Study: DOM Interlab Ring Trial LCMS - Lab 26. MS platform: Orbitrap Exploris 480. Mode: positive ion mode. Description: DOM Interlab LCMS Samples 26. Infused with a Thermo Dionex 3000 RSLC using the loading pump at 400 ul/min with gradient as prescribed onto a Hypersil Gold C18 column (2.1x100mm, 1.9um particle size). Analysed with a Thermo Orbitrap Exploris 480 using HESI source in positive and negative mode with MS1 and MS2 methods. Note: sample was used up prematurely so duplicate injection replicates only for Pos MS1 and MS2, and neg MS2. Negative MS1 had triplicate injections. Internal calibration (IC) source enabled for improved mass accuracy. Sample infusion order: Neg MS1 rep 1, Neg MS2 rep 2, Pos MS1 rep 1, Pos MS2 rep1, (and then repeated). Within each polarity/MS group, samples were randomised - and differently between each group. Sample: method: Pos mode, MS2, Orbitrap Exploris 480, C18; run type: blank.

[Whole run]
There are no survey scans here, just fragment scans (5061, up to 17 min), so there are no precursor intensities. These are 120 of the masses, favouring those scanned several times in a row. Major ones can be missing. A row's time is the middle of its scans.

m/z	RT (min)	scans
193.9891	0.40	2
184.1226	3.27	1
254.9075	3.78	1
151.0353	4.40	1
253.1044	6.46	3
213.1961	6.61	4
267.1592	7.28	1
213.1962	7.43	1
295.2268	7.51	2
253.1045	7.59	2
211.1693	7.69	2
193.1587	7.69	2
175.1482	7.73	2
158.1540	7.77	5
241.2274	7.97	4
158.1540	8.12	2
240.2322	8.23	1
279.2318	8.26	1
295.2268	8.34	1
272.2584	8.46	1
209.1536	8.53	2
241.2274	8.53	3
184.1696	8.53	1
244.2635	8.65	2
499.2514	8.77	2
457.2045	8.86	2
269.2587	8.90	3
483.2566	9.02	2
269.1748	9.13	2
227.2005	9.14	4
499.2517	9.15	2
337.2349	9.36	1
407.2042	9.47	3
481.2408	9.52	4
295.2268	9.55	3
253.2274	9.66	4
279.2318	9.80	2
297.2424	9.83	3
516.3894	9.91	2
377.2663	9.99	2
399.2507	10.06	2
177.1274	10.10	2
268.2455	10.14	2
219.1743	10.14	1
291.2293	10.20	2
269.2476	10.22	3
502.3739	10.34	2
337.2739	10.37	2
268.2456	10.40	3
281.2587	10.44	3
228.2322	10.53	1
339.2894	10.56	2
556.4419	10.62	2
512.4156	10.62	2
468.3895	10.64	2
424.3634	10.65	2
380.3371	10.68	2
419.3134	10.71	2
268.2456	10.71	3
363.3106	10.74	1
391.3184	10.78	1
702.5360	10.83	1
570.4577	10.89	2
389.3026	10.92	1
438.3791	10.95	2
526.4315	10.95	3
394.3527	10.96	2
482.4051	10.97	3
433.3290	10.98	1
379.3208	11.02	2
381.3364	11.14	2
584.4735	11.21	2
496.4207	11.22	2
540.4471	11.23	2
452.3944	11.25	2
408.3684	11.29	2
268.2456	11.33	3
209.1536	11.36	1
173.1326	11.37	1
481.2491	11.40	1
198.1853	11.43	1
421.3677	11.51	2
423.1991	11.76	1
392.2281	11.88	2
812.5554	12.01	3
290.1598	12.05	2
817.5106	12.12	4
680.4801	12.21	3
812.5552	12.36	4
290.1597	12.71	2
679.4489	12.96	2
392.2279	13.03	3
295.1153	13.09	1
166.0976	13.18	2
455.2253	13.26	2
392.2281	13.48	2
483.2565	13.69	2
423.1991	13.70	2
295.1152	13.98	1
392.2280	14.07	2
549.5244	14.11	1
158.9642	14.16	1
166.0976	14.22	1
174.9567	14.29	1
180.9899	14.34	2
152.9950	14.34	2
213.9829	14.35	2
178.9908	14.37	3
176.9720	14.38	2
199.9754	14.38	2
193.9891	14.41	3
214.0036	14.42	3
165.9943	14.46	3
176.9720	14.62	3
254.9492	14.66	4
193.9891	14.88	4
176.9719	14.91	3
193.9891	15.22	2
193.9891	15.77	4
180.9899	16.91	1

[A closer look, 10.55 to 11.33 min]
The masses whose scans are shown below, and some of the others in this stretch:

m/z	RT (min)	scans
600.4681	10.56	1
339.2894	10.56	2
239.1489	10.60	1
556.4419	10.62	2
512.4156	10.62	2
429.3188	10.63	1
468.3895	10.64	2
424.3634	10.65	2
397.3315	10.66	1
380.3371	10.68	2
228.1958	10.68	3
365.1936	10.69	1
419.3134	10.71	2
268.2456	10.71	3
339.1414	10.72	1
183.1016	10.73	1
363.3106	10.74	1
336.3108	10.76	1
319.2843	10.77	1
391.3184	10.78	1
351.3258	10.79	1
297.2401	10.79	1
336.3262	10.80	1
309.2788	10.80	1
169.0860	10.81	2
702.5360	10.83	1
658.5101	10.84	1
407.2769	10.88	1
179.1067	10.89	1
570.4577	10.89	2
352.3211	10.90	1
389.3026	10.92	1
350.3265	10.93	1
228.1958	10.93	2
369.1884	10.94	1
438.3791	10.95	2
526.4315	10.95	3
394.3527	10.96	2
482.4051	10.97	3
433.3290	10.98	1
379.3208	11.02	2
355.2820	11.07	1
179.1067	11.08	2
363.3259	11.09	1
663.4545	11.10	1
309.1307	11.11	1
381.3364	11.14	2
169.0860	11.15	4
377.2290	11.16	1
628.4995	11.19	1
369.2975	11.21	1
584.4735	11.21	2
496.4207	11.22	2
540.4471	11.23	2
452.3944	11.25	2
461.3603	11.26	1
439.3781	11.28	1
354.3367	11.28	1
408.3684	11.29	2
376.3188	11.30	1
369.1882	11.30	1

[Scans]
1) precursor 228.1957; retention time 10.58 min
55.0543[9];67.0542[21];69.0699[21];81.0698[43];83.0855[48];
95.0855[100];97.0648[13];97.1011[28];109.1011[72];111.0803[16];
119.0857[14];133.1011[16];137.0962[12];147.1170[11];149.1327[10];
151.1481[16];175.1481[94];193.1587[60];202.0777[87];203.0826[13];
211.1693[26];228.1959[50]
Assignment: Ion formula C13H26NO2+; adduct and structure open.
Peaks: 228.1959 = C13H26NO2+ precursor | 211.1693 = C13H23O2+ (NH3 lost) | 193.1587 = C13H21O+ (H2O + NH3 lost) | 175.1481 = C13H19+ (2 H2O + NH3 lost) | 151.1481 = C11H19+ (C2H7NO2 lost) | 149.1327 = C11H17+ | 147.1170 = C11H15+ | 133.1011 = C10H13+ | 119.0857 = C9H11+ | 111.0803 = C7H11O+ | 109.1011 = C8H13+ | 97.1011 = C7H13+ | 97.0648 = C6H9O+ | 95.0855 = C7H11+ | 83.0855 = C6H11+ | 81.0698 = C6H9+ | 69.0699 = C5H9+ | 67.0542 = C5H7+ | 55.0543 = C4H7+

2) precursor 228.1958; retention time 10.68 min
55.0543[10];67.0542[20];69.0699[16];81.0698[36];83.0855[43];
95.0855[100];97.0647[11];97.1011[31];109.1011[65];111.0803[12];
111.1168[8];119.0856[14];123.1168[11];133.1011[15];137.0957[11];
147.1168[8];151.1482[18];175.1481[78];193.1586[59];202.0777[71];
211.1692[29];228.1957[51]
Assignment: Ion formula C13H26NO2+; adduct and structure open.
Peaks: 228.1957 = C13H26NO2+ precursor | 211.1692 = C13H23O2+ (NH3 lost) | 193.1586 = C13H21O+ (H2O + NH3 lost) | 175.1481 = C13H19+ (2 H2O + NH3 lost) | 151.1482 = C11H19+ (C2H7NO2 lost) | 147.1168 = C11H15+ | 133.1011 = C10H13+ | 123.1168 = C9H15+ | 119.0856 = C9H11+ | 111.1168 = C8H15+ | 111.0803 = C7H11O+ | 109.1011 = C8H13+ | 97.1011 = C7H13+ | 97.0647 = C6H9O+ | 95.0855 = C7H11+ | 83.0855 = C6H11+ | 81.0698 = C6H9+ | 69.0699 = C5H9+ | 67.0542 = C5H7+ | 55.0543 = C4H7+

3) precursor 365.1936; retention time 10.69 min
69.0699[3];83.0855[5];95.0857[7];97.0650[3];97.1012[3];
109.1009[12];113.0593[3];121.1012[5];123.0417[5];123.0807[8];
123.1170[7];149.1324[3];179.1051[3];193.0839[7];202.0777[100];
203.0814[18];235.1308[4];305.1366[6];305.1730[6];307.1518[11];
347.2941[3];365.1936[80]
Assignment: Ion formula probably C18H30NaO6+. This spectrum alone may not be enough to confirm it.

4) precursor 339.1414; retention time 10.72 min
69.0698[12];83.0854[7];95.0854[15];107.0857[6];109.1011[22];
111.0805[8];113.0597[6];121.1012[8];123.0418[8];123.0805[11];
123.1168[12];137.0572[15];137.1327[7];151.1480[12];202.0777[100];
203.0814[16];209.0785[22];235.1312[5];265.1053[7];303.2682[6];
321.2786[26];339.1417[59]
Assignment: C15H24NaO7+; most likely C15H24O7 as [M+Na]+. No structure assigned.

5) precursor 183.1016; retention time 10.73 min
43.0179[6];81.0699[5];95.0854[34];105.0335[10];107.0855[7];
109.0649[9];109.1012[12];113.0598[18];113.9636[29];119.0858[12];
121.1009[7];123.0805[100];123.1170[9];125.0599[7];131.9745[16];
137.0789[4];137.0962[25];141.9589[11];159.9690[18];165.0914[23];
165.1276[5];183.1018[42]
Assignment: C10H15O3+; most likely C10H14O3 as [M+H]+. No structure assigned.
Peaks: 183.1018 = C10H15O3+ precursor | 165.0914 = C10H13O2+ (H2O lost) | 137.0962 = C9H13O+ (CH2O2 lost) | 125.0599 = C7H9O2+ (C3H6O lost) | 121.1009 = C9H13+ (CH2O3 lost) | 119.0858 = C9H11+ (CH2O2 + H2O lost) | 113.0598 = C6H9O2+ (C4H6O lost) | 109.1012 = C8H13+ (C2H2O3 lost) | 109.0649 = C7H9O+ (C3H6O2 lost) | 107.0855 = C8H11+ (C2H4O3 lost) | 105.0335 = C7H5O+ | 95.0854 = C7H11+ (C3H4O3 lost) | 81.0699 = C6H9+ | 43.0179 = C2H3O+

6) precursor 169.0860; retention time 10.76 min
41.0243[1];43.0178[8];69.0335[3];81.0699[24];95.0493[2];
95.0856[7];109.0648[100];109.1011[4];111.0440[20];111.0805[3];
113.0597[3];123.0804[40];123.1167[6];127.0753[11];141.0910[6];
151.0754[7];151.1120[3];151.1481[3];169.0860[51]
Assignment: C9H13O3+; most likely C9H12O3 as [M+H]+. No structure assigned.
Possible structures for C9H12O3 [M+H]+ (probability): 3-methyl-2-(3-oxobutyl)-2H-furan-5-one, CC(=O)CCC1OC(=O)C=C1C (0.27) | 3,5-dimethyl-5-(2-oxopropyl)furan-2-one, CC(=O)CC1(C)C=C(C)C(=O)O1 (0.14) | CC(=O)CCC1=C(C)COC1=O (in silico) (0.05) | other (0.54)
Peaks: 169.0860 = C9H13O3+ precursor | 151.0754 = C9H11O2+ (H2O lost) | 141.0910 = C8H13O2+ (CO lost) | 127.0753 = C7H11O2+ (C2H2O lost) | 111.0440 = C6H7O2+ (C3H6O lost) | 109.0648 = C7H9O+ (C2H4O2 lost) | 95.0856 = C7H11+ (C2H2O3 lost) | 81.0699 = C6H9+ (C3H4O3 lost) | 43.0178 = C2H3O+

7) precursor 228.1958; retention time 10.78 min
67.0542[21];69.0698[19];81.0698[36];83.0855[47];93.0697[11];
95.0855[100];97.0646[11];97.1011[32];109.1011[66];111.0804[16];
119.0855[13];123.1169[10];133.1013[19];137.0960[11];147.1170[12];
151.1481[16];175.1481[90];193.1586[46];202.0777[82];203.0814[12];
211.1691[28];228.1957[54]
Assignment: Ion formula C13H26NO2+; adduct and structure open.
Peaks: 228.1957 = C13H26NO2+ precursor | 211.1691 = C13H23O2+ (NH3 lost) | 193.1586 = C13H21O+ (H2O + NH3 lost) | 175.1481 = C13H19+ (2 H2O + NH3 lost) | 151.1481 = C11H19+ (C2H7NO2 lost) | 147.1170 = C11H15+ | 133.1013 = C10H13+ | 123.1169 = C9H15+ | 119.0855 = C9H11+ | 111.0804 = C7H11O+ | 109.1011 = C8H13+ | 97.1011 = C7H13+ | 97.0646 = C6H9O+ | 95.0855 = C7H11+ | 93.0697 = C7H9+ | 83.0855 = C6H11+ | 81.0698 = C6H9+ | 69.0698 = C5H9+ | 67.0542 = C5H7+

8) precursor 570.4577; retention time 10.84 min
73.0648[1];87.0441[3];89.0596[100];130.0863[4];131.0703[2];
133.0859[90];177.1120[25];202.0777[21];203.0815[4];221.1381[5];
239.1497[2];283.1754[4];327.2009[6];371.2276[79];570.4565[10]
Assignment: C29H64NO9+; most likely C29H60O9 as [M+NH4]+. No structure assigned. Likely class: Organooxygen compounds.
Possible structures for C29H60O9 [M+NH4]+ (probability): CCCCCCCCCCCC(C)OCCOCCOCCOCCOCCOCCOCCOCCO (0.26) | CCCCCCCCCCCCCOCCOCCOCCOCCOCCOCCOCCOCCO (0.14) | CCCCCCCCCCC(CC)OCCOCCOCCOCCOCCOCCOCCOCCO (in silico) (0.04) | CCCCCCC(CCCCCC)OCCOCCOCCOCCOCCOCCOCCOCCO (in silico) (0.03) | other (0.53)
Peaks: 570.4565 = C29H64NO9+ precursor | 371.2276 = C16H35O9+ | 327.2009 = C14H31O8+ | 221.1381 = C10H21O5+ | 177.1120 = C8H17O4+ | 133.0859 = C6H13O3+ | 89.0596 = C4H9O2+

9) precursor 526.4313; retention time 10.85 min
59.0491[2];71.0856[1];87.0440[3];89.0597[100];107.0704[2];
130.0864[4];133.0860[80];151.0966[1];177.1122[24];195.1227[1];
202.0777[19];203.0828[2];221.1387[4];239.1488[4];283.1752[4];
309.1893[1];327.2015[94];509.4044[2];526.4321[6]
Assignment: C27H60NO8+; most likely C27H56O8 as [M+NH4]+. No structure assigned. Likely class: Organooxygen compounds.
Possible structures for C27H56O8 [M+NH4]+ (probability): CCCCCCCCCCCCCOCCOCCOCCOCCOCCOCCOCCO (0.19) | CCCCCCCCCCCC(C)OCCOCCOCCOCCOCCOCCOCCO (in silico) (0.10) | other (0.71)
Peaks: 526.4321 = C27H60NO8+ precursor | 327.2015 = C14H31O8+ | 239.1488 = C10H23O6+

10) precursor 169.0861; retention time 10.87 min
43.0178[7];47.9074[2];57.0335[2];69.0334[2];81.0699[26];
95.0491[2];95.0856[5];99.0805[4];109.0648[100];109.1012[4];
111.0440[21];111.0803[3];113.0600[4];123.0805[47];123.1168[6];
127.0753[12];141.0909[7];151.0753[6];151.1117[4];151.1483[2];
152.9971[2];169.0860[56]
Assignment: C9H13O3+; most likely C9H12O3 as [M+H]+. No structure assigned.
Possible structures for C9H12O3 [M+H]+ (probability): 3-methyl-2-(3-oxobutyl)-2H-furan-5-one, CC(=O)CCC1OC(=O)C=C1C (0.27) | 3,5-dimethyl-5-(2-oxopropyl)furan-2-one, CC(=O)CC1(C)C=C(C)C(=O)O1 (0.14) | CC(=O)CCC1=C(C)COC1=O (in silico) (0.05) | other (0.54)
Peaks: 169.0860 = C9H13O3+ precursor | 151.0753 = C9H11O2+ (H2O lost) | 141.0909 = C8H13O2+ (CO lost) | 127.0753 = C7H11O2+ (C2H2O lost) | 111.0440 = C6H7O2+ (C3H6O lost) | 109.0648 = C7H9O+ (C2H4O2 lost) | 95.0856 = C7H11+ (C2H2O3 lost) | 81.0699 = C6H9+ (C3H4O3 lost) | 43.0178 = C2H3O+

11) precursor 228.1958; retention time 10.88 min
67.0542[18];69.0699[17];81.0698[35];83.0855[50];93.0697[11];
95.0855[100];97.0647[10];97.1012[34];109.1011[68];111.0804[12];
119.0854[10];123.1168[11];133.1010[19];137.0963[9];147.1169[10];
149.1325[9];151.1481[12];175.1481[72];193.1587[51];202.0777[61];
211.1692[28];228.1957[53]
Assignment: Ion formula C13H26NO2+; adduct and structure open.
Peaks: 228.1957 = C13H26NO2+ precursor | 211.1692 = C13H23O2+ (NH3 lost) | 193.1587 = C13H21O+ (H2O + NH3 lost) | 175.1481 = C13H19+ (2 H2O + NH3 lost) | 151.1481 = C11H19+ (C2H7NO2 lost) | 149.1325 = C11H17+ | 147.1169 = C11H15+ | 133.1010 = C10H13+ | 123.1168 = C9H15+ | 119.0854 = C9H11+ | 111.0804 = C7H11O+ | 109.1011 = C8H13+ | 97.1012 = C7H13+ | 97.0647 = C6H9O+ | 95.0855 = C7H11+ | 93.0697 = C7H9+ | 83.0855 = C6H11+ | 81.0698 = C6H9+ | 69.0699 = C5H9+ | 67.0542 = C5H7+

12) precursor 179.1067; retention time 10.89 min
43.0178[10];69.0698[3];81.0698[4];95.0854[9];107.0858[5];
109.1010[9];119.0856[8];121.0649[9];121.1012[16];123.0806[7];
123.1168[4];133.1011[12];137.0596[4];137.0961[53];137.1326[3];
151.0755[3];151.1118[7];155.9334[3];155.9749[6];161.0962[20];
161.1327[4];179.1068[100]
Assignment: C11H15O2+; most likely C11H14O2 as [M+H]+. No structure assigned. Likely class: Organooxygen compounds.
Possible structures for C11H14O2 [M+H]+ (probability): 3-acetyl-2,4,4-trimethylcyclohexa-2,5-dien-1-one, CC(=O)C1=C(C)C(=O)C=CC1(C)C (0.16) | 2,6-dimethyl-6-(2-oxopropyl)cyclohexa-2,4-dien-1-one, CC(=O)CC1(C)C=CC=C(C)C1=O (0.10) | 5-acetyl-4,6,6-trimethylcyclohexa-2,4-dien-1-one, CC(=O)C1=C(C)C=CC(=O)C1(C)C (0.07) | other (0.67)
Peaks: 179.1068 = C11H15O2+ precursor | 161.0962 = C11H13O+ (H2O lost) | 151.1118 = C10H15O+ (CO lost) | 151.0755 = C9H11O2+ (C2H4 lost) | 137.0961 = C9H13O+ (C2H2O lost) | 137.0596 = C8H9O2+ (C3H6 lost) | 133.1011 = C10H13+ (CH2O2 lost) | 123.1168 = C9H15+ (C2O2 lost) | 121.1012 = C9H13+ (C2H2O2 lost) | 121.0649 = C8H9O+ (C3H6O lost) | 119.0856 = C9H11+ (C2H4O2 lost) | 109.1010 = C8H13+ (C3H2O2 lost) | 107.0858 = C8H11+ (C3H4O2 lost) | 95.0854 = C7H11+ (C4H4O2 lost) | 81.0698 = C6H9+ (C5H6O2 lost) | 69.0698 = C5H9+ | 43.0178 = C2H3O+

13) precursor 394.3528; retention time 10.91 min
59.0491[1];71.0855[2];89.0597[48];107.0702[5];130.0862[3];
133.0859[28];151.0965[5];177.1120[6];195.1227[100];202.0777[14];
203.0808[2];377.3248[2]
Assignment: C21H48NO5+; most likely C21H44O5 as [M+NH4]+. No structure assigned. Likely class: Organooxygen compounds.
Possible structures for C21H44O5 [M+NH4]+ (probability): 2-[2-[2-(2-tridecoxyethoxy)ethoxy]ethoxy]ethanol, CCCCCCCCCCCCCOCCOCCOCCOCCO (0.18) | CCCCCCCCCCCC(C)OCCOCCOCCOCCO (in silico) (0.03) | other (0.79)
Peaks: 195.1227 = C8H19O5+ | 151.0965 = C6H15O4+ | 107.0702 = C4H11O3+

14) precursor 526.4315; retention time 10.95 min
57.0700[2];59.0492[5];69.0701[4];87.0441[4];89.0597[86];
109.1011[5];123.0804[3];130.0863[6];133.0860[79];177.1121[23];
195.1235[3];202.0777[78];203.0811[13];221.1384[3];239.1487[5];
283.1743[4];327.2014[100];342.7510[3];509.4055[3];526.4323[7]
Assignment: C27H60NO8+; most likely C27H56O8 as [M+NH4]+. No structure assigned.
Possible structures for C27H56O8 [M+NH4]+ (probability): CCCCCCCCCCCC(C)OCCOCCOCCOCCOCCOCCOCCO (in silico) (0.08) | CCCCCCCCCCCCCOCCOCCOCCOCCOCCOCCOCCO (0.05) | other (0.87)
Peaks: 526.4323 = C27H60NO8+ precursor | 327.2014 = C14H31O8+ | 283.1743 = C12H27O7+ | 239.1487 = C10H23O6+ | 109.1011 = C8H13+ | 59.0492 = C3H7O+

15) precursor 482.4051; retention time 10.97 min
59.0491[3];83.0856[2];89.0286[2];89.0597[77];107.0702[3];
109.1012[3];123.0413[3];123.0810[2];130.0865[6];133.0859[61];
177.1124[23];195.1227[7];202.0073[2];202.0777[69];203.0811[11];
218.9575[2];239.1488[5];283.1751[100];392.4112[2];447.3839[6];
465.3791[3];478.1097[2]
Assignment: C25H56NO7+; most likely C25H52O7 as [M+NH4]+. No structure assigned. Likely class: Organooxygen compounds.
Possible structures for C25H52O7 [M+NH4]+ (probability): CCCCCCCCCCCCCOCCOCCOCCOCCOCCOCCO (0.17) | CCCCCCCCCCCC(C)OCCOCCOCCOCCOCCOCCO (in silico) (0.06) | other (0.77)
Peaks: 283.1751 = C12H27O7+ | 239.1488 = C10H23O6+ | 195.1227 = C8H19O5+

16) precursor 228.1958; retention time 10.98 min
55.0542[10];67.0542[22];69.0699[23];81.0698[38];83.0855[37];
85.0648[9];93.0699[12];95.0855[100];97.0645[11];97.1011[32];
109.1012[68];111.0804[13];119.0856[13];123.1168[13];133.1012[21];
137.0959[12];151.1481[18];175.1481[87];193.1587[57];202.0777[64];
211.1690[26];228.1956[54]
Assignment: Ion formula C13H26NO2+; adduct and structure open.
Peaks: 228.1956 = C13H26NO2+ precursor | 211.1690 = C13H23O2+ (NH3 lost) | 193.1587 = C13H21O+ (H2O + NH3 lost) | 175.1481 = C13H19+ (2 H2O + NH3 lost) | 151.1481 = C11H19+ (C2H7NO2 lost) | 133.1012 = C10H13+ | 123.1168 = C9H15+ | 119.0856 = C9H11+ | 111.0804 = C7H11O+ | 109.1012 = C8H13+ | 97.1011 = C7H13+ | 97.0645 = C6H9O+ | 95.0855 = C7H11+ | 93.0699 = C7H9+ | 85.0648 = C5H9O+ | 83.0855 = C6H11+ | 81.0698 = C6H9+ | 69.0699 = C5H9+ | 67.0542 = C5H7+ | 55.0542 = C4H7+

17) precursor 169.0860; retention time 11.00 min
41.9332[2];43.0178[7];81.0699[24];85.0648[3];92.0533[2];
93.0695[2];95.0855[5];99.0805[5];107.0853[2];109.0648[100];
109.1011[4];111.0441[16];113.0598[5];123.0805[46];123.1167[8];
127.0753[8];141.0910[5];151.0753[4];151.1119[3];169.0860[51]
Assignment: C9H13O3+; most likely C9H12O3 as [M+H]+. No structure assigned.
Possible structures for C9H12O3 [M+H]+ (probability): 3-methyl-2-(3-oxobutyl)-2H-furan-5-one, CC(=O)CCC1OC(=O)C=C1C (0.27) | 3,5-dimethyl-5-(2-oxopropyl)furan-2-one, CC(=O)CC1(C)C=C(C)C(=O)O1 (0.14) | CC(=O)CCC1=C(C)COC1=O (in silico) (0.05) | other (0.54)
Peaks: 169.0860 = C9H13O3+ precursor | 151.0753 = C9H11O2+ (H2O lost) | 141.0910 = C8H13O2+ (CO lost) | 127.0753 = C7H11O2+ (C2H2O lost) | 113.0598 = C6H9O2+ (C3H4O lost) | 111.0441 = C6H7O2+ (C3H6O lost) | 109.0648 = C7H9O+ (C2H4O2 lost) | 99.0805 = C6H11O+ (C3H2O2 lost) | 95.0855 = C7H11+ (C2H2O3 lost) | 81.0699 = C6H9+ (C3H4O3 lost) | 43.0178 = C2H3O+

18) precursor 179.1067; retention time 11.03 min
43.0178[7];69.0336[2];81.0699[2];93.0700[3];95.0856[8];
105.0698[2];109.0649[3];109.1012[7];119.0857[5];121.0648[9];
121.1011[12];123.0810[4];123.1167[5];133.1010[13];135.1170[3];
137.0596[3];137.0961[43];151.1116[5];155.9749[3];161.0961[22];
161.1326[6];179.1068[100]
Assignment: C11H15O2+; most likely C11H14O2 as [M+H]+. No structure assigned. Likely class: Organooxygen compounds.
Possible structures for C11H14O2 [M+H]+ (probability): 3-acetyl-2,4,4-trimethylcyclohexa-2,5-dien-1-one, CC(=O)C1=C(C)C(=O)C=CC1(C)C (0.16) | 2,6-dimethyl-6-(2-oxopropyl)cyclohexa-2,4-dien-1-one, CC(=O)CC1(C)C=CC=C(C)C1=O (0.10) | 5-acetyl-4,6,6-trimethylcyclohexa-2,4-dien-1-one, CC(=O)C1=C(C)C=CC(=O)C1(C)C (0.07) | other (0.67)
Peaks: 179.1068 = C11H15O2+ precursor | 161.0961 = C11H13O+ (H2O lost) | 151.1116 = C10H15O+ (CO lost) | 137.0961 = C9H13O+ (C2H2O lost) | 137.0596 = C8H9O2+ (C3H6 lost) | 135.1170 = C10H15+ (CO2 lost) | 133.1010 = C10H13+ (CH2O2 lost) | 123.1167 = C9H15+ (C2O2 lost) | 121.1011 = C9H13+ (C2H2O2 lost) | 121.0648 = C8H9O+ (C3H6O lost) | 119.0857 = C9H11+ (C2H4O2 lost) | 109.1012 = C8H13+ (C3H2O2 lost) | 109.0649 = C7H9O+ (C4H6O lost) | 105.0698 = C8H9+ (C3H6O2 lost) | 95.0856 = C7H11+ (C4H4O2 lost) | 93.0700 = C7H9+ (C4H6O2 lost) | 81.0699 = C6H9+ (C5H6O2 lost) | 69.0336 = C4H5O+ | 43.0178 = C2H3O+

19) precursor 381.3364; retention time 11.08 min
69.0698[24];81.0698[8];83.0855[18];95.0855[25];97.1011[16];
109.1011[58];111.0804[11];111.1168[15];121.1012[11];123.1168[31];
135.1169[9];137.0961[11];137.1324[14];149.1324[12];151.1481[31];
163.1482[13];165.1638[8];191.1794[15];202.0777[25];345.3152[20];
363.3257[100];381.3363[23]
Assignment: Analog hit: FA 22:1 | [M+H]+ | delta +42.0106 | +C2H2O. So [M+H]+ of C24H44O3. The formula is firmer than the structure.
Peaks: 381.3363 = C24H45O3+ precursor | 363.3257 = C24H43O2+ (H2O lost) | 345.3152 = C24H41O+ (2 H2O lost) | 191.1794 = C14H23+ | 165.1638 = C12H21+ | 163.1482 = C12H19+ | 151.1481 = C11H19+ | 149.1324 = C11H17+ | 137.1324 = C10H17+ | 137.0961 = C9H13O+ | 135.1169 = C10H15+ | 123.1168 = C9H15+ | 121.1012 = C9H13+ | 111.1168 = C8H15+ | 111.0804 = C7H11O+ | 109.1011 = C8H13+ | 97.1011 = C7H13+ | 95.0855 = C7H11+ | 83.0855 = C6H11+ | 81.0698 = C6H9+ | 69.0698 = C5H9+

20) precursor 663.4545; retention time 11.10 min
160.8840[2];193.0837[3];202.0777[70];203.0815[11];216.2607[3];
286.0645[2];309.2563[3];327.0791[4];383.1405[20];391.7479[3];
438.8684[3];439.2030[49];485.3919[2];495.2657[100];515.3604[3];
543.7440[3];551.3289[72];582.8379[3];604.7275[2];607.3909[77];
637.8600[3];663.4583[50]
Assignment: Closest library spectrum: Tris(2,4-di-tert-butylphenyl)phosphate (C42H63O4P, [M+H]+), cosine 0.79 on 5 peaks; too weak to name it. Mass differences fit C4H8 to 607.3909.

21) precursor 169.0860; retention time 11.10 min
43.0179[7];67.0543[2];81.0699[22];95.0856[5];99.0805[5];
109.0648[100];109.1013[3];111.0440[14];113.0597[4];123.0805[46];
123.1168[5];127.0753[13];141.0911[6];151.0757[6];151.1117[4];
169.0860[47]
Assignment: C9H13O3+; most likely C9H12O3 as [M+H]+. No structure assigned.
Possible structures for C9H12O3 [M+H]+ (probability): 3-methyl-2-(3-oxobutyl)-2H-furan-5-one, CC(=O)CCC1OC(=O)C=C1C (0.27) | 3,5-dimethyl-5-(2-oxopropyl)furan-2-one, CC(=O)CC1(C)C=C(C)C(=O)O1 (0.14) | CC(=O)CCC1=C(C)COC1=O (in silico) (0.05) | other (0.54)
Peaks: 169.0860 = C9H13O3+ precursor | 151.0757 = C9H11O2+ (H2O lost) | 141.0911 = C8H13O2+ (CO lost) | 127.0753 = C7H11O2+ (C2H2O lost) | 113.0597 = C6H9O2+ (C3H4O lost) | 111.0440 = C6H7O2+ (C3H6O lost) | 109.0648 = C7H9O+ (C2H4O2 lost) | 99.0805 = C6H11O+ (C3H2O2 lost) | 95.0856 = C7H11+ (C2H2O3 lost) | 81.0699 = C6H9+ (C3H4O3 lost) | 43.0179 = C2H3O+

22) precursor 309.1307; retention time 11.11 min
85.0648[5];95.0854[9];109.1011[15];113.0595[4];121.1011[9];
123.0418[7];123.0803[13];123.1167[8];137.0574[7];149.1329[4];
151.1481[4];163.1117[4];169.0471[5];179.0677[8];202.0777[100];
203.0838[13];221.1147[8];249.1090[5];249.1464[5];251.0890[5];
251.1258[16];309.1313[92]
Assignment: Ion formula probably C14H22NaO6+.

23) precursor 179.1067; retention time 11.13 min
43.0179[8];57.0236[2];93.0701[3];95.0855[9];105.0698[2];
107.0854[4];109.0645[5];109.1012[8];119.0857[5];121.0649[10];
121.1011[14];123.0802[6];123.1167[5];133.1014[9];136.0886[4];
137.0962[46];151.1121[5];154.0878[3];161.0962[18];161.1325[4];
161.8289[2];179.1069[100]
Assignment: Ion formula C11H15O2+; adduct and structure open.
Peaks: 179.1069 = C11H15O2+ precursor | 161.0962 = C11H13O+ (H2O lost) | 151.1121 = C10H15O+ (CO lost) | 137.0962 = C9H13O+ (C2H2O lost) | 133.1014 = C10H13+ (CH2O2 lost) | 123.1167 = C9H15+ (C2O2 lost) | 121.1011 = C9H13+ (C2H2O2 lost) | 121.0649 = C8H9O+ (C3H6O lost) | 119.0857 = C9H11+ (C2H4O2 lost) | 109.1012 = C8H13+ (C3H2O2 lost) | 109.0645 = C7H9O+ (C4H6O lost) | 107.0854 = C8H11+ (C3H4O2 lost) | 105.0698 = C8H9+ (C3H6O2 lost) | 95.0855 = C7H11+ (C4H4O2 lost) | 93.0701 = C7H9+ (C4H6O2 lost) | 43.0179 = C2H3O+

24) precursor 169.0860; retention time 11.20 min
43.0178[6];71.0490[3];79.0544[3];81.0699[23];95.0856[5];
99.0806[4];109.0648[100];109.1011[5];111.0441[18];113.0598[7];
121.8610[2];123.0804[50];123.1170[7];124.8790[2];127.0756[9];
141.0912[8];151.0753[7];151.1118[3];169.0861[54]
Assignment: C9H13O3+; most likely C9H12O3 as [M+H]+. No structure assigned.
Possible structures for C9H12O3 [M+H]+ (probability): 3-methyl-2-(3-oxobutyl)-2H-furan-5-one, CC(=O)CCC1OC(=O)C=C1C (0.27) | 3,5-dimethyl-5-(2-oxopropyl)furan-2-one, CC(=O)CC1(C)C=C(C)C(=O)O1 (0.14) | CC(=O)CCC1=C(C)COC1=O (in silico) (0.05) | other (0.54)
Peaks: 169.0861 = C9H13O3+ precursor | 151.0753 = C9H11O2+ (H2O lost) | 141.0912 = C8H13O2+ (CO lost) | 127.0756 = C7H11O2+ (C2H2O lost) | 113.0598 = C6H9O2+ (C3H4O lost) | 111.0441 = C6H7O2+ (C3H6O lost) | 109.0648 = C7H9O+ (C2H4O2 lost) | 99.0806 = C6H11O+ (C3H2O2 lost) | 95.0856 = C7H11+ (C2H2O3 lost) | 81.0699 = C6H9+ (C3H4O3 lost) | 43.0178 = C2H3O+

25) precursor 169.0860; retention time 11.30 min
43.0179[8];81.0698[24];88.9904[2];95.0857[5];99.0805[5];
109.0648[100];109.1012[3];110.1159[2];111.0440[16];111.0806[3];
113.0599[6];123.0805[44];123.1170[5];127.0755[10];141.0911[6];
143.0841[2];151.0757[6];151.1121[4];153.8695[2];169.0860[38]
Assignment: C9H13O3+; most likely C9H12O3 as [M+H]+. No structure assigned.
Possible structures for C9H12O3 [M+H]+ (probability): 3-methyl-2-(3-oxobutyl)-2H-furan-5-one, CC(=O)CCC1OC(=O)C=C1C (0.27) | 3,5-dimethyl-5-(2-oxopropyl)furan-2-one, CC(=O)CC1(C)C=C(C)C(=O)O1 (0.14) | CC(=O)CCC1=C(C)COC1=O (in silico) (0.05) | other (0.54)
Peaks: 169.0860 = C9H13O3+ precursor | 151.0757 = C9H11O2+ (H2O lost) | 141.0911 = C8H13O2+ (CO lost) | 127.0755 = C7H11O2+ (C2H2O lost) | 113.0599 = C6H9O2+ (C3H4O lost) | 111.0440 = C6H7O2+ (C3H6O lost) | 109.0648 = C7H9O+ (C2H4O2 lost) | 99.0805 = C6H11O+ (C3H2O2 lost) | 95.0857 = C7H11+ (C2H2O3 lost) | 81.0698 = C6H9+ (C3H4O3 lost) | 43.0179 = C2H3O+

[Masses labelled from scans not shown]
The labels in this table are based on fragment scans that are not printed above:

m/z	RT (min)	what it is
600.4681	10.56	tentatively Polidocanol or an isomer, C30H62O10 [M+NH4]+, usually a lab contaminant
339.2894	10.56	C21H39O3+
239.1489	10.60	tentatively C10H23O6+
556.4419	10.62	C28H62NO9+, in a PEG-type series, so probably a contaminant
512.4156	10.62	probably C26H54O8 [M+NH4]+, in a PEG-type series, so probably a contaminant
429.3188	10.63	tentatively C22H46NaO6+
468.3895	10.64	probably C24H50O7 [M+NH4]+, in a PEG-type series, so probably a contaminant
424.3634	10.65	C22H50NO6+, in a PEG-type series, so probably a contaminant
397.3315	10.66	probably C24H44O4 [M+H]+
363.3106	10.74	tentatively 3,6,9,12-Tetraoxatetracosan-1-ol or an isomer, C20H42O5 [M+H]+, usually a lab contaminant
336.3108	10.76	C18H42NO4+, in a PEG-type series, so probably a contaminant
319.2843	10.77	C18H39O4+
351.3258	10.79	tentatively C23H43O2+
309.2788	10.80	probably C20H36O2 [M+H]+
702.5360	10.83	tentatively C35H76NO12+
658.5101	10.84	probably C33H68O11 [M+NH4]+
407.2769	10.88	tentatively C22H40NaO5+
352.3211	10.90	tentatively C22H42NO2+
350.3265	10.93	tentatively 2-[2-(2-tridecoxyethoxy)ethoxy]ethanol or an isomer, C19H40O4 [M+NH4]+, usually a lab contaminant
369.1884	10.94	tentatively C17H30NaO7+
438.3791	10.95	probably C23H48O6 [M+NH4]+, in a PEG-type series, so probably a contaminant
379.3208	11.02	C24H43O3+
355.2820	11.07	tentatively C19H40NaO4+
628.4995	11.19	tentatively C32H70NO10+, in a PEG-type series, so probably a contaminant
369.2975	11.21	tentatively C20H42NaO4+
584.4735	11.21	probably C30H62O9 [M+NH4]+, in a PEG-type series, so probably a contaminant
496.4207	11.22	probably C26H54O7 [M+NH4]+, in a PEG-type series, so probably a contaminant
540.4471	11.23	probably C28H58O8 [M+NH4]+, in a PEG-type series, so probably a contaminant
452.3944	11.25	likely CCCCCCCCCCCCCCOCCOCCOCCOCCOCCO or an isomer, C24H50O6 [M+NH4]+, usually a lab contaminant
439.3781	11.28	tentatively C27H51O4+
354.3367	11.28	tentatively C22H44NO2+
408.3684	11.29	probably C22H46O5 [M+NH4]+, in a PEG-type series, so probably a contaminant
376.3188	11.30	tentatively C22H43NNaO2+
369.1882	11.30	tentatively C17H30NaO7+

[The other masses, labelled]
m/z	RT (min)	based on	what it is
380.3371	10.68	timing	probably [M+NH4]+ of the molecule that gives 363.3106 (tentatively 3,6,9,12-Tetraoxatetracosan-1-ol or an isomer), usually a lab contaminant
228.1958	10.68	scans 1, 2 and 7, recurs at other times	C13H26NO2+ (perhaps background, or a peak's tail)
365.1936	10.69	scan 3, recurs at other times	tentatively C18H30NaO6+ (perhaps background, or a peak's tail)
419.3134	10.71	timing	probably [M+Na]+ of the molecule that gives 397.3315 (C24H44O4)
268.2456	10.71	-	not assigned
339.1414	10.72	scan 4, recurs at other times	probably C15H24O7 [M+Na]+ (perhaps background, or a peak's tail)
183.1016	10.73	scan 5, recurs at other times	probably C10H14O3 [M+H]+ (perhaps background, or a peak's tail)
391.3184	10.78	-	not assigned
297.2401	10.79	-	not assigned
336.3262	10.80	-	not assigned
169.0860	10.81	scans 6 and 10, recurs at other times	probably C9H12O3 [M+H]+ (perhaps background, or a peak's tail)
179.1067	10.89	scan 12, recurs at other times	probably C11H14O2 [M+H]+ (perhaps background, or a peak's tail)
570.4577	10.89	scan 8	probably C29H60O9 [M+NH4]+, in a PEG-type series, so probably a contaminant
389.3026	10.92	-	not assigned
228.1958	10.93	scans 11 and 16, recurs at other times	C13H26NO2+ (perhaps background, or a peak's tail)
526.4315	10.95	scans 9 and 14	probably C27H56O8 [M+NH4]+, in a PEG-type series, so probably a contaminant
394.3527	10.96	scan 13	probably C21H44O5 [M+NH4]+, in a PEG-type series, so probably a contaminant
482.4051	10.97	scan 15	probably C25H52O7 [M+NH4]+, in a PEG-type series, so probably a contaminant
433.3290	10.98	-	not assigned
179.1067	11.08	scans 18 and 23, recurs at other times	probably C11H14O2 [M+H]+ (perhaps background, or a peak's tail)
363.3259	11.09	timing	probably [M+H-H2O]+ of the molecule that gives 381.3364 (C24H44O3)
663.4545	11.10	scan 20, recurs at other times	not assigned (perhaps background, or a peak's tail)
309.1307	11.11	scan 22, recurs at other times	tentatively C14H22NaO6+ (perhaps background, or a peak's tail)
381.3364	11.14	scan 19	probably C24H44O3 [M+H]+
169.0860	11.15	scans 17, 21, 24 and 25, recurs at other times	probably C9H12O3 [M+H]+ (perhaps background, or a peak's tail)
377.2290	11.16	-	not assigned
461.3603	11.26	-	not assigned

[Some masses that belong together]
- At 10.66 min, 2 masses probably come from one molecule, C24H44O4: 397.3315 [M+H]+ and 419.3134 [M+Na]+.
- At 10.74 min, 2 masses probably come from one molecule, tentatively 3,6,9,12-Tetraoxatetracosan-1-ol or an isomer (C20H42O5), usually a lab contaminant: 363.3106 [M+H]+ and 380.3371 [M+NH4]+.
- At 11.14 min, 2 masses probably come from one molecule, C24H44O3: 381.3364 [M+H]+ and 363.3259 [M+H-H2O]+.